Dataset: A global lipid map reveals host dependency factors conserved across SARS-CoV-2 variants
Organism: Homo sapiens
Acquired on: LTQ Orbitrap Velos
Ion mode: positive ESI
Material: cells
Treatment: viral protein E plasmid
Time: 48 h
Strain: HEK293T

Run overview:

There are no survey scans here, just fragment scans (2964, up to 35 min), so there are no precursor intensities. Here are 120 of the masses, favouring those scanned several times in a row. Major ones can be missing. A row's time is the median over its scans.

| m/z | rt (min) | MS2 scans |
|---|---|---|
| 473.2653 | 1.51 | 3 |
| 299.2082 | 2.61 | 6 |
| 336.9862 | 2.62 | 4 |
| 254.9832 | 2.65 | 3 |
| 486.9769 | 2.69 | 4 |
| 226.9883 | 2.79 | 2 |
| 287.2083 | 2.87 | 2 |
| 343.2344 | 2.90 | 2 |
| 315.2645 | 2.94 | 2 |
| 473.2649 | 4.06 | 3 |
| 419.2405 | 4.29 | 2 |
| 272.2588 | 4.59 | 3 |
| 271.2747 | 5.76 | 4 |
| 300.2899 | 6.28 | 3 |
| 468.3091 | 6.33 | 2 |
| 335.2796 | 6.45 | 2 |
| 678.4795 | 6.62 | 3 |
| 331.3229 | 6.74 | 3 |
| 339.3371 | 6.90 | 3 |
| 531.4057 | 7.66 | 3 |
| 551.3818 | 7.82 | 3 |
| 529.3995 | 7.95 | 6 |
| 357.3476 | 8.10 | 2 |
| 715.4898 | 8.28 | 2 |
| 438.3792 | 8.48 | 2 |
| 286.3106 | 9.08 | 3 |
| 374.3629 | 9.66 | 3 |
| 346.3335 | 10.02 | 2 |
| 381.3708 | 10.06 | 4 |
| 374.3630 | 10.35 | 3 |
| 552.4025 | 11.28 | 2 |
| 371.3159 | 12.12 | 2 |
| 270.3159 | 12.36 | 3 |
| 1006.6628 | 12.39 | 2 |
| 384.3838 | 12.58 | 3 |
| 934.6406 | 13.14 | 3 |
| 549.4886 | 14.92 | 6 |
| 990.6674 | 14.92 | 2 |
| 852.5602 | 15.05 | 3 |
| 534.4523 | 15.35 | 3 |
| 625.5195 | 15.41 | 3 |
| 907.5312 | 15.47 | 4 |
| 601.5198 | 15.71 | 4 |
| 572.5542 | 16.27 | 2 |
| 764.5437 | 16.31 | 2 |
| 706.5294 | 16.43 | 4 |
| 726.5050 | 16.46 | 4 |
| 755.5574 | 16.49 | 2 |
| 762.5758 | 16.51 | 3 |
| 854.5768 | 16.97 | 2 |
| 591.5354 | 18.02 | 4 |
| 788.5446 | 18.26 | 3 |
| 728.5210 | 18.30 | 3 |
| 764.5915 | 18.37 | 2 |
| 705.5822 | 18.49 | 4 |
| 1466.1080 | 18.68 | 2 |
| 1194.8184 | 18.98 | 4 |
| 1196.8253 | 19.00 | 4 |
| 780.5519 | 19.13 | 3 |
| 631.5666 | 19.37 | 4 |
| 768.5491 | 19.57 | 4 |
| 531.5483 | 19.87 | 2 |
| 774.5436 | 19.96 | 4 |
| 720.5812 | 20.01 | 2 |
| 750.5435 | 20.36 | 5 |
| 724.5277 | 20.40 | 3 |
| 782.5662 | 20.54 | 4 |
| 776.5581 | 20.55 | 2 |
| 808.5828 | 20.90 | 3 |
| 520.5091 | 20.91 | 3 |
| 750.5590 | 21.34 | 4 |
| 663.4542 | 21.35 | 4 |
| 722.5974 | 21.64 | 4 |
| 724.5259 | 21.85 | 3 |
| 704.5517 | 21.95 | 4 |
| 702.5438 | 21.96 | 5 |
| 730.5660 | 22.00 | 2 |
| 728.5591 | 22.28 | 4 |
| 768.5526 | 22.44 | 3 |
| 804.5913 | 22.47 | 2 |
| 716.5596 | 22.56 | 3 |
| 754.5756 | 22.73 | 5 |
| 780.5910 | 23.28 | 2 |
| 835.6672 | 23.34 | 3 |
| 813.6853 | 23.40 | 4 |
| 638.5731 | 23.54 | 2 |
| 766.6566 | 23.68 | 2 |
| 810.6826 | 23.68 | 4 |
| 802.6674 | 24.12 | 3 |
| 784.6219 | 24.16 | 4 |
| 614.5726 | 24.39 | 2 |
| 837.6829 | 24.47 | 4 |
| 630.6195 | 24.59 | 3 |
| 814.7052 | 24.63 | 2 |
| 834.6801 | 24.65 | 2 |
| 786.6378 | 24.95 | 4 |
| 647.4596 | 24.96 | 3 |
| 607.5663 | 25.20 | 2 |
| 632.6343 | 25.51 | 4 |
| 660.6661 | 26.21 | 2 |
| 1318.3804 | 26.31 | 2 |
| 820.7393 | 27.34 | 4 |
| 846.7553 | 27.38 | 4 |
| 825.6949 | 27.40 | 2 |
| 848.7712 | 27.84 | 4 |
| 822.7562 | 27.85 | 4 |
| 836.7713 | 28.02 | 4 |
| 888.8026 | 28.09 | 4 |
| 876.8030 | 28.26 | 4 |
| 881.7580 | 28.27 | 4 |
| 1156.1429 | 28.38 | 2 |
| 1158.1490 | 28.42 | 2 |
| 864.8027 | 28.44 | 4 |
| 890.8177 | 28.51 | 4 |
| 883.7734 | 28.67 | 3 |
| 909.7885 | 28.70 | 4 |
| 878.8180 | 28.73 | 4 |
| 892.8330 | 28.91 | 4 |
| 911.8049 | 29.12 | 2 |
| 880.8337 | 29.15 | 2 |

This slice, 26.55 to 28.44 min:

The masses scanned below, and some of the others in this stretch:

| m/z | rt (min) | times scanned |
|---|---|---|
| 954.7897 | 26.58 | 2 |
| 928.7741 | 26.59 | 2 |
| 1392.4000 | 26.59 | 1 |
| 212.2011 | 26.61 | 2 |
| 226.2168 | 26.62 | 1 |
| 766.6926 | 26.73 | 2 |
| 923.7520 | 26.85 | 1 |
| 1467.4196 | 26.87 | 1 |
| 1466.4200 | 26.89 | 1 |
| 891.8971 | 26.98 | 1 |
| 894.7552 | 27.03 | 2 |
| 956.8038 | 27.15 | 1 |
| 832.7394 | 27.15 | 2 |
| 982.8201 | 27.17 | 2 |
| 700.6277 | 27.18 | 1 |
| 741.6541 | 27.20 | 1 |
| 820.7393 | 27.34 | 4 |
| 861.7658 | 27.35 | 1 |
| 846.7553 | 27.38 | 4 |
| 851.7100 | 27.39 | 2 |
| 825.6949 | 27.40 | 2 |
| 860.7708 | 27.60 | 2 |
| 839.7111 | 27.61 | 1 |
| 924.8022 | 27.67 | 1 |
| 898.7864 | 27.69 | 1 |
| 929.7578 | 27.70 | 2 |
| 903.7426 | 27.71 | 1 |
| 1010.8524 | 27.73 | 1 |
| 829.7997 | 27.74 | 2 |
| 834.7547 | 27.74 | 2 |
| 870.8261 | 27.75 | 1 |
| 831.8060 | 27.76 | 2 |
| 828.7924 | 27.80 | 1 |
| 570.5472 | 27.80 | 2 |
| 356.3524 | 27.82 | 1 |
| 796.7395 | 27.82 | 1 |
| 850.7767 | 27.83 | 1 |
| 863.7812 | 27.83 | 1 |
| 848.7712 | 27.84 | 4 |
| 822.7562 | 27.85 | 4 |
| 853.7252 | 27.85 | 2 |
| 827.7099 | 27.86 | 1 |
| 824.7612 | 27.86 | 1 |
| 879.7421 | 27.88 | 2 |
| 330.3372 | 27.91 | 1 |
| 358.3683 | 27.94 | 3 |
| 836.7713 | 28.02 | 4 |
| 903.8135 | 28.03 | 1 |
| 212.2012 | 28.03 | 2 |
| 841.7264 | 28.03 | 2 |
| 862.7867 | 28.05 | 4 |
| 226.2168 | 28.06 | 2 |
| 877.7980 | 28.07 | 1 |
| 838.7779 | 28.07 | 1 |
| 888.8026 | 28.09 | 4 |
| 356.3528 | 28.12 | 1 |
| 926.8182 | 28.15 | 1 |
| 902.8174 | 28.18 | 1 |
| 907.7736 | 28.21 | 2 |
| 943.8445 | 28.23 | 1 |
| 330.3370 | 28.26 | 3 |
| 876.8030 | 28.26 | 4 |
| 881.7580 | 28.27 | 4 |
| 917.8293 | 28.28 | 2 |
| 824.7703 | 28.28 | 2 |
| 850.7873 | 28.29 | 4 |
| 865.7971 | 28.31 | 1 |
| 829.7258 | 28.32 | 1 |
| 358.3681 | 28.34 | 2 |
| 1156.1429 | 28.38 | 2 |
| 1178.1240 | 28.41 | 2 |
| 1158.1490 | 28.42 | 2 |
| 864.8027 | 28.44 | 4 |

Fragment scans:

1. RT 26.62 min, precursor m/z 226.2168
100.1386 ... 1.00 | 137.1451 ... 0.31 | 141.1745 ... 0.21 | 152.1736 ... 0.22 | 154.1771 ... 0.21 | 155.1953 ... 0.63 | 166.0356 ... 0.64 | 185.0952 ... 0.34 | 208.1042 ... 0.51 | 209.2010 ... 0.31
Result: Composition C14H28NO+; not identified further. A better scan would help confirm this. Much of the strong signal is not assigned to this ion.

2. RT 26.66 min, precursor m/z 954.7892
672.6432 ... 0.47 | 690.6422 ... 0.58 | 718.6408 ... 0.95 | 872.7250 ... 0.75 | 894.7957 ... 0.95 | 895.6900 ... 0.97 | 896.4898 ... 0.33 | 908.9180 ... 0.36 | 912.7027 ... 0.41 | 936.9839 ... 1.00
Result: Tentative composition C56H109NO8P+. This ion alone may not settle the call.

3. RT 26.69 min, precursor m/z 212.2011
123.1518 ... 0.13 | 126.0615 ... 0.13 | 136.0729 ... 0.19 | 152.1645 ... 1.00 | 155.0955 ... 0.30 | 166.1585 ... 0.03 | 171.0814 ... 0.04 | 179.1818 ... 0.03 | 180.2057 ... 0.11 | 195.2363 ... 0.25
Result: Tentative composition C13H26NO+. Much of the strong signal is not assigned to this ion.

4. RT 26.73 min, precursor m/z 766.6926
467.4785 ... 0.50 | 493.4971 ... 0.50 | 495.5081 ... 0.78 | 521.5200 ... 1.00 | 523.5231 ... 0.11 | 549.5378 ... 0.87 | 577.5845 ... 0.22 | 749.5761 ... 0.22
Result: Composition C47H92NO6+; not identified further. A better scan would help confirm this.

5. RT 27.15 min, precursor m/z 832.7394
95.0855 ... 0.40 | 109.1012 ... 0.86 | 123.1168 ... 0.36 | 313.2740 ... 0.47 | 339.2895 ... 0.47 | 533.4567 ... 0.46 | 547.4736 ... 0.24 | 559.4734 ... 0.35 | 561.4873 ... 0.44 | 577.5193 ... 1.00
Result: [M+NH4]+ of TG 49:3, C52H94O6 (rule-based lipid annotation). Only the total of carbons and double bonds is known.
Peak formulas, by exact mass:
- 95.0855 = C7H11+
- 109.1012 = C8H13+
- 123.1168 = C9H15+
- 313.2740 = C19H37O3+
- 339.2895 = C21H39O3+
- 533.4567 = C34H61O4+
- 547.4736 = C35H63O4+
- 559.4734 = C36H63O4+
- 561.4873 = C36H65O4+
- 577.5193 = C37H69O4+

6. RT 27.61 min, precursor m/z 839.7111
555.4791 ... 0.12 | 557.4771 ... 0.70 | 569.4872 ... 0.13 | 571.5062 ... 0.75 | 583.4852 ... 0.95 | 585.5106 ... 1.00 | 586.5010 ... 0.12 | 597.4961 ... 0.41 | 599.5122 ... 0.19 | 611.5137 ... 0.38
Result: Tentative composition C52H96NaO6+.
Peak formulas, by exact mass:
- 555.4791 = C37H63O3+
- 557.4771 = C33H65O6+
- 571.5062 = C36H68NaO3+
- 585.5106 = C35H69O6+

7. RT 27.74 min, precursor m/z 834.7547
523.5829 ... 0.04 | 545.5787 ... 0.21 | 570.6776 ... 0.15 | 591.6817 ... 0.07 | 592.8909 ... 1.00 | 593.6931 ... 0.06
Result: Tentative composition C52H100NO6+. A better scan would help confirm this. Much of the strong signal is not assigned to this ion.

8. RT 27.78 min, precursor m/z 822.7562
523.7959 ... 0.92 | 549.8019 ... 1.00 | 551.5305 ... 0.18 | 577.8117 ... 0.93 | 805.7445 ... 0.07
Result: Tentative composition C51H100NO6+. A better scan would help confirm this. Much of the strong signal is not assigned to this ion.

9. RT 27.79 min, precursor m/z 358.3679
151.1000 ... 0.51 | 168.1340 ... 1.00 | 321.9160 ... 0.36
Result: Tentative composition C22H48NO2+.

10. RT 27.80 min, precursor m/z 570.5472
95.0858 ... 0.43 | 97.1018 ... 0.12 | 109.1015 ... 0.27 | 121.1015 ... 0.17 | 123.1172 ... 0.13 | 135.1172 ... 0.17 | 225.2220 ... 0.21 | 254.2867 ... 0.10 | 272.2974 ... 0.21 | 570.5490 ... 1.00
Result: Candidate ion formulas, none certain: C35H72NO4+ 0.62. Under C35H72NO4+: fragment formulas: 225.2220 C15H29O+, 135.1172 C10H15+, 123.1172 C9H15+, 121.1015 C9H13+, 109.1015 C8H13+, 97.1018 C7H13+, 95.0858 C7H11+.

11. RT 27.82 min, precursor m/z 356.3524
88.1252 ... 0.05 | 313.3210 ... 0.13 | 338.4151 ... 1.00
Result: Composition C22H46NO2+; not identified further. Much of the strong signal is not assigned to this ion.

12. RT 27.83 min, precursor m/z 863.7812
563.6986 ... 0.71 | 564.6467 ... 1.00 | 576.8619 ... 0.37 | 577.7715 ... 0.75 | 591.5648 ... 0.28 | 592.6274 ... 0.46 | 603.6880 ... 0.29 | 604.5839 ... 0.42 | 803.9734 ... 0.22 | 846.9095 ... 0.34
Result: Tentative composition C53H103N2O6+. This ion alone may not settle the call.

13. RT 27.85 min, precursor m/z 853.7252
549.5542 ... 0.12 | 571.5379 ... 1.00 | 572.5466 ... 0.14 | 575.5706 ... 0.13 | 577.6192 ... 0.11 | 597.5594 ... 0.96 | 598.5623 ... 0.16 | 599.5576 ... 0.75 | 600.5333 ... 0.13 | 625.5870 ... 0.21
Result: Composition C53H98NaO6+; not identified further. A better scan would help confirm this.

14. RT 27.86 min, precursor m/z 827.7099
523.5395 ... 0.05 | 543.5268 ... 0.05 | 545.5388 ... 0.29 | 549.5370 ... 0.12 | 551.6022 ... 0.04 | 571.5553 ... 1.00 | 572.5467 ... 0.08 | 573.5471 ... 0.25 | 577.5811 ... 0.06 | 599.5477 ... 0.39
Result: Tentative composition C51H96NaO6+. A better scan would help confirm this. Much of the strong signal is not assigned to this ion.

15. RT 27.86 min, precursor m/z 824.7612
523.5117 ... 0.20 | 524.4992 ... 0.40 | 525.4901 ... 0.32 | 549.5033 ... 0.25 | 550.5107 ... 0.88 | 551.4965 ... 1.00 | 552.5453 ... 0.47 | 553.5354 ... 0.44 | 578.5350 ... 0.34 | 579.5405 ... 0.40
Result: Composition C51H100NO6+; not identified further. What was isolated is the M+2 isotope of that ion.

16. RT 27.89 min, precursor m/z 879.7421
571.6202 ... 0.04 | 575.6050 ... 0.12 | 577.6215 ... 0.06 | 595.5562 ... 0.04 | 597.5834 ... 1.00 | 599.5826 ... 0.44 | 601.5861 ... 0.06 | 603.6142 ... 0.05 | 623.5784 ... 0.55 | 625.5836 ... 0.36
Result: Ion C55H100NaO6+, likely [M+Na]+ of C55H100O6; structure open. A better scan would help confirm this.
Peak formulas, by exact mass:
- 597.5834 = C38H77O4+
- 623.5784 = C43H75O2+

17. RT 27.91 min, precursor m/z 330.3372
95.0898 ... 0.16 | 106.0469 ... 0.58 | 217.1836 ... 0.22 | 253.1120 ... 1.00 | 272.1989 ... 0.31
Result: Tentative composition C20H44NO2+. Much of the strong signal is not assigned to this ion.

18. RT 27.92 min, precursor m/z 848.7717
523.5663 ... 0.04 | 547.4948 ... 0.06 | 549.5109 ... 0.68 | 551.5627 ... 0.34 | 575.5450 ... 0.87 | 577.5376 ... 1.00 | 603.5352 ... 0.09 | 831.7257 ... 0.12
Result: Composition C53H102NO6+; not identified further. A better scan would help confirm this.

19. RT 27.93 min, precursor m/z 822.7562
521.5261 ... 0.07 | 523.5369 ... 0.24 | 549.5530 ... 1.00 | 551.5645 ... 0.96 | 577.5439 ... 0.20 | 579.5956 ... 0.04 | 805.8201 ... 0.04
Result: Tentative composition C51H100NO6+. A better scan would help confirm this.

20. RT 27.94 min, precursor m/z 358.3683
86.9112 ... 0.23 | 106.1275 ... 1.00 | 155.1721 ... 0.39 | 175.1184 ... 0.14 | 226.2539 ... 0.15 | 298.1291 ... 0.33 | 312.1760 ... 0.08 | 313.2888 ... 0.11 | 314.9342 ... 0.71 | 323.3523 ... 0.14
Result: Composition C22H48NO2+; not identified further.

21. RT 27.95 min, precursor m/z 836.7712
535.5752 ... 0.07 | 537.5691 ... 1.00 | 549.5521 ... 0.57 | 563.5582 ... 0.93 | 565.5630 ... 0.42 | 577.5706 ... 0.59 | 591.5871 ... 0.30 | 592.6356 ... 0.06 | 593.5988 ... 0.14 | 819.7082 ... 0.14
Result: Composition C52H102NO6+; not identified further. A better scan would help confirm this.

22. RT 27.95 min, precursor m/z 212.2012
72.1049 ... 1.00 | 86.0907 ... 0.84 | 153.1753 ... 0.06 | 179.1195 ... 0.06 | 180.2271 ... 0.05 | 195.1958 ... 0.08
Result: Tentative composition C13H26NO+. Much of the strong signal is not assigned to this ion.

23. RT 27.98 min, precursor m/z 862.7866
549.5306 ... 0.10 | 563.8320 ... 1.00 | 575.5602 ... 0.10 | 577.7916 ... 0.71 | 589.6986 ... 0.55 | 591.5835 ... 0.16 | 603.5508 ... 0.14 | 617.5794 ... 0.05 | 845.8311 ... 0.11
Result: Tentative composition C54H104NO6+. A better scan would help confirm this. Much of the strong signal is not assigned to this ion.

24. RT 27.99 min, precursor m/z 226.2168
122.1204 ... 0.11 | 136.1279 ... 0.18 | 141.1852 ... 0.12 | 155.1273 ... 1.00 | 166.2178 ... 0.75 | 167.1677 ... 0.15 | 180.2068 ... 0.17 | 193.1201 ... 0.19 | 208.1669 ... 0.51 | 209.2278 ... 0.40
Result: Tentative composition C14H28NO+. A better scan would help confirm this. Much of the strong signal is not assigned to this ion.

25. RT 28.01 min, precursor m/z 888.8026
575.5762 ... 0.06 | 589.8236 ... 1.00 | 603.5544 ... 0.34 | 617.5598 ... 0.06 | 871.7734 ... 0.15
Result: Tentative composition C56H106NO6+. Much of the strong signal is not assigned to this ion.

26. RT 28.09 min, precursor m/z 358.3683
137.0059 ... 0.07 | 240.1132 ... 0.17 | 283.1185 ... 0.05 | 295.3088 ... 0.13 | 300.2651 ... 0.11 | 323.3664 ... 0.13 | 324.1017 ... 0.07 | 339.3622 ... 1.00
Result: Tentative composition C22H48NO2+. Much of the strong signal is not assigned to this ion.

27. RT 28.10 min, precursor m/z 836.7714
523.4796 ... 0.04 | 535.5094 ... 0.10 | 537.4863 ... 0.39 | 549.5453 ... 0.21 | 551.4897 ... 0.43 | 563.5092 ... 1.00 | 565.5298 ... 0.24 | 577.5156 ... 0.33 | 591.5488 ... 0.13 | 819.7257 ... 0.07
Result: Composition C52H102NO6+; not identified further. A better scan would help confirm this.

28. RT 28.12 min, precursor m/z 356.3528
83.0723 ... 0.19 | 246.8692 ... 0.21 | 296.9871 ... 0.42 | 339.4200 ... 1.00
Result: Composition C22H46NO2+; not identified further. Much of the strong signal is not assigned to this ion.

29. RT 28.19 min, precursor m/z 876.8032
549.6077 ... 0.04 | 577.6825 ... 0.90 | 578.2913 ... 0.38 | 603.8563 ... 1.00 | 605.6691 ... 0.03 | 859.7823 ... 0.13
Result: Tentative composition C55H106NO6+. Much of the strong signal is not assigned to this ion.

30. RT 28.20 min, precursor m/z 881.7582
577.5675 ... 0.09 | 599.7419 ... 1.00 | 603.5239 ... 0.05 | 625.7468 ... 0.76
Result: Composition C55H102NaO6+; not identified further. A better scan would help confirm this.

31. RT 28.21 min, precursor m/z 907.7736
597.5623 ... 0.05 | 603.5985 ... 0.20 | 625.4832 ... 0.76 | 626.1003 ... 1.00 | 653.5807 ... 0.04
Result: Tentative composition C57H104NaO6+.

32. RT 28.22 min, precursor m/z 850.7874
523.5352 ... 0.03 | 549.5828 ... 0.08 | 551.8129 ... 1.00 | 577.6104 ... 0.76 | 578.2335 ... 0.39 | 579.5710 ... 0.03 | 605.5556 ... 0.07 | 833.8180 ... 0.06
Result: Tentative composition C53H104NO6+. Much of the strong signal is not assigned to this ion.

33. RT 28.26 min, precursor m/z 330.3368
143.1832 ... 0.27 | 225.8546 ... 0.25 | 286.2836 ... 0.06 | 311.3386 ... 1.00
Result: Composition C20H44NO2+; not identified further. Much of the strong signal is not assigned to this ion.

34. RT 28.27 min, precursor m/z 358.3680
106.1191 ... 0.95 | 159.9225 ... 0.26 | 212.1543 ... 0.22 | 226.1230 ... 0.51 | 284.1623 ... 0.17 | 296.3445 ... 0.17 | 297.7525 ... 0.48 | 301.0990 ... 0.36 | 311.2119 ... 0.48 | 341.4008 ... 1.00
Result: Tentative composition C22H48NO2+.

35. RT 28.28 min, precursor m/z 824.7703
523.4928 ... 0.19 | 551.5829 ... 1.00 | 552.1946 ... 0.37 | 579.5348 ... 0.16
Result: Tentative composition C51H102NO6+.

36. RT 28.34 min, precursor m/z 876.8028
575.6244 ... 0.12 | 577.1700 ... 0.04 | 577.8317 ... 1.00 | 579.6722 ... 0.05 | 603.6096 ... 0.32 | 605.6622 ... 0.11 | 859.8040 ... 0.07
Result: Tentative composition C55H106NO6+. A better scan would help confirm this. Much of the strong signal is not assigned to this ion.

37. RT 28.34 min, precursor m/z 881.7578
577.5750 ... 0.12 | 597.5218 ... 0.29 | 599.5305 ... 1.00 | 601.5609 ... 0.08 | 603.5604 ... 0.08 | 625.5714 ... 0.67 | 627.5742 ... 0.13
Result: Composition C55H102NaO6+; not identified further. A better scan would help confirm this.

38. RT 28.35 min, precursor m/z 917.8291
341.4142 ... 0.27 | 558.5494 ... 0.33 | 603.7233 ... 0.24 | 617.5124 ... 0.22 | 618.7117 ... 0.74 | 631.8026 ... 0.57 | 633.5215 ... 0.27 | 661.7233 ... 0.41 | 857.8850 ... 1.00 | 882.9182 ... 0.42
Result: Tentative composition C57H109N2O6+. This ion alone may not settle the call.

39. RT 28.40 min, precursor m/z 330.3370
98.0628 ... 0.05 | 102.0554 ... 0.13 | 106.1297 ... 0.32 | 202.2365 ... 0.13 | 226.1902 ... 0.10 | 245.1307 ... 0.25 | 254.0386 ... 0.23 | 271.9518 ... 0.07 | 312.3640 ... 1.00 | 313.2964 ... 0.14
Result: Ion C20H44NO2+, likely [M+NH4]+ of C20H40O2; structure open. Much of the strong signal is not assigned to this ion.

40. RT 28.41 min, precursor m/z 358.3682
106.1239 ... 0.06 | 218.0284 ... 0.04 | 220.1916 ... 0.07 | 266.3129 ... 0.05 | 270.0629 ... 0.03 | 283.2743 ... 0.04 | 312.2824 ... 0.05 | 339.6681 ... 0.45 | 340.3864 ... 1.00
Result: Tentative composition C22H48NO2+. Much of the strong signal is not assigned to this ion.

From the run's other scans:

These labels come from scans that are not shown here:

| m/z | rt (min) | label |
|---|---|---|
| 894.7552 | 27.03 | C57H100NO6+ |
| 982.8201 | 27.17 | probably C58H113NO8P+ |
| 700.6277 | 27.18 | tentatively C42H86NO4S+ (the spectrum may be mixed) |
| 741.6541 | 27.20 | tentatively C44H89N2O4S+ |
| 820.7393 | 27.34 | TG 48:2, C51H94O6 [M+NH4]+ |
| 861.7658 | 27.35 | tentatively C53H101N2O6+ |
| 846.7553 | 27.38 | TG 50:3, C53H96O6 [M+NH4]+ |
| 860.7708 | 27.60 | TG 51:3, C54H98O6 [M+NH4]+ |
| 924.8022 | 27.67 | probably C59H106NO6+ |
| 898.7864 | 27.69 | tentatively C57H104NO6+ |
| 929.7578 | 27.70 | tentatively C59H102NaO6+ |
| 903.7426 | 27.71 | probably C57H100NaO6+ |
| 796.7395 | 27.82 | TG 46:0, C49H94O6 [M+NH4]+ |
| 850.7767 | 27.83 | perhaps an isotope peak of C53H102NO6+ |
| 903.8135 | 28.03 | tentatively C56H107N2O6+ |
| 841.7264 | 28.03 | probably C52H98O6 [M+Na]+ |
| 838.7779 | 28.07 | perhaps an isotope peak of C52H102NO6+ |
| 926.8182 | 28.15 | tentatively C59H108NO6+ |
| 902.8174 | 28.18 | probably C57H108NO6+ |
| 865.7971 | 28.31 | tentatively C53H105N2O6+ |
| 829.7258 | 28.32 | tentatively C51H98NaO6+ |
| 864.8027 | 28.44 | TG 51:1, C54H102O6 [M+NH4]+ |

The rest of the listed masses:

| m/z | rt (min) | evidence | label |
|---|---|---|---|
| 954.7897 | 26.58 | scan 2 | tentatively C56H109NO8P+ |
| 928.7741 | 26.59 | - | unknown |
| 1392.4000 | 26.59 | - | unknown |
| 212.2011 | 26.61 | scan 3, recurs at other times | tentatively C13H26NO+ (the spectrum may be mixed) (perhaps background, or a peak's tail) |
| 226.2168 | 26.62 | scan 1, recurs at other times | probably C14H28NO+ (the spectrum may be mixed) (perhaps background, or a peak's tail) |
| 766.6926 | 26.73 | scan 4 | probably C47H92NO6+ |
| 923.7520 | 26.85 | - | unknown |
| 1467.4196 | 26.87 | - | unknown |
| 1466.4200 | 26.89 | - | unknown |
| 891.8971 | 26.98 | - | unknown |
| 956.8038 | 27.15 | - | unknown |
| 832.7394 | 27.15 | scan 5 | TG 49:3, C52H94O6 [M+NH4]+ |
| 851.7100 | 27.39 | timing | probably [M+Na]+ of the molecule that gives 846.7553 (TG 50:3) |
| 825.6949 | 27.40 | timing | probably [M+Na]+ of the molecule that gives 820.7393 (TG 48:2) |
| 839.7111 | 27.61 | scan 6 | tentatively C52H96NaO6+ |
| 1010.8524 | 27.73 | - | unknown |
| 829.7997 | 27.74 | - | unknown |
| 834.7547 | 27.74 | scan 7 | tentatively C52H100NO6+ (the spectrum may be mixed) |
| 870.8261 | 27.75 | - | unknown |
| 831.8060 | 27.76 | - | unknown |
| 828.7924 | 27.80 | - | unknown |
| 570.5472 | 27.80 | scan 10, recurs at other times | unknown (perhaps background, or a peak's tail) |
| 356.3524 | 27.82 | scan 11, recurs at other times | probably C22H46NO2+ (the spectrum may be mixed) (perhaps background, or a peak's tail) |
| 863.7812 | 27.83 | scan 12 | tentatively C53H103N2O6+ |
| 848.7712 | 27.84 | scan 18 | probably C53H102NO6+ |
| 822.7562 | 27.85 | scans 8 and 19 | tentatively C51H100NO6+ (the spectrum may be mixed) |
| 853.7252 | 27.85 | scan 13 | probably C53H98NaO6+ |
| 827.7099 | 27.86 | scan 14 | tentatively C51H96NaO6+ (the spectrum may be mixed) |
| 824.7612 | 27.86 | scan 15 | perhaps an isotope peak of C51H100NO6+ |
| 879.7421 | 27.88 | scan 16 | probably C55H100O6 [M+Na]+ |
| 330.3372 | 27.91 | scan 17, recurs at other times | tentatively C20H44NO2+ (the spectrum may be mixed) (perhaps background, or a peak's tail) |
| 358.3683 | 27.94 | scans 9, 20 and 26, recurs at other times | tentatively C22H48NO2+ (perhaps background, or a peak's tail) |
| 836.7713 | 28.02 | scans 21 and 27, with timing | probably [M+NH4]+ of the molecule that gives 841.7264 (C52H98O6) |
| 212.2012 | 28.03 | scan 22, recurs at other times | tentatively C13H26NO+ (the spectrum may be mixed) (perhaps background, or a peak's tail) |
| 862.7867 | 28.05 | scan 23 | tentatively C54H104NO6+ (the spectrum may be mixed) |
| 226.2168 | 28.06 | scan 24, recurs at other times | tentatively C14H28NO+ (the spectrum may be mixed) (perhaps background, or a peak's tail) |
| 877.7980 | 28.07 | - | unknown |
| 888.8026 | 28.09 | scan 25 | tentatively C56H106NO6+ (the spectrum may be mixed) |
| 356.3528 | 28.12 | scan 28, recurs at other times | probably C22H46NO2+ (the spectrum may be mixed) (perhaps background, or a peak's tail) |
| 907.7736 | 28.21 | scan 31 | tentatively C57H104NaO6+ |
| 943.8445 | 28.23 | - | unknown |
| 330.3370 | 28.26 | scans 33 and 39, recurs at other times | probably C20H40O2 [M+NH4]+ (the spectrum may be mixed) (perhaps background, or a peak's tail) |
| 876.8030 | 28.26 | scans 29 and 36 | tentatively C55H106NO6+ (the spectrum may be mixed) |
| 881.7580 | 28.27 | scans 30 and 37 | probably C55H102NaO6+ |
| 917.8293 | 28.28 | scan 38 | tentatively C57H109N2O6+ |
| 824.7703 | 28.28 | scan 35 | tentatively C51H102NO6+ |
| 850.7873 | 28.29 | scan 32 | tentatively C53H104NO6+ (the spectrum may be mixed) |
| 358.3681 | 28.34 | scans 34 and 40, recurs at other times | tentatively C22H48NO2+ (perhaps background, or a peak's tail) |
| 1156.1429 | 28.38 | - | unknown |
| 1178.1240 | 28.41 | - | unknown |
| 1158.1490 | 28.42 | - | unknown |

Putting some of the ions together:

- At 27.34 min, 2 masses probably come from one molecule, TG 48:2 (C51H94O6): 820.7393 [M+NH4]+ and 825.6949 [M+Na]+.
- At 27.38 min, 2 masses probably come from one molecule, TG 50:3 (C53H96O6): 846.7553 [M+NH4]+ and 851.7100 [M+Na]+.
- At 28.03 min, 2 masses probably come from one molecule, C52H98O6: 841.7264 [M+Na]+ and 836.7713 [M+NH4]+.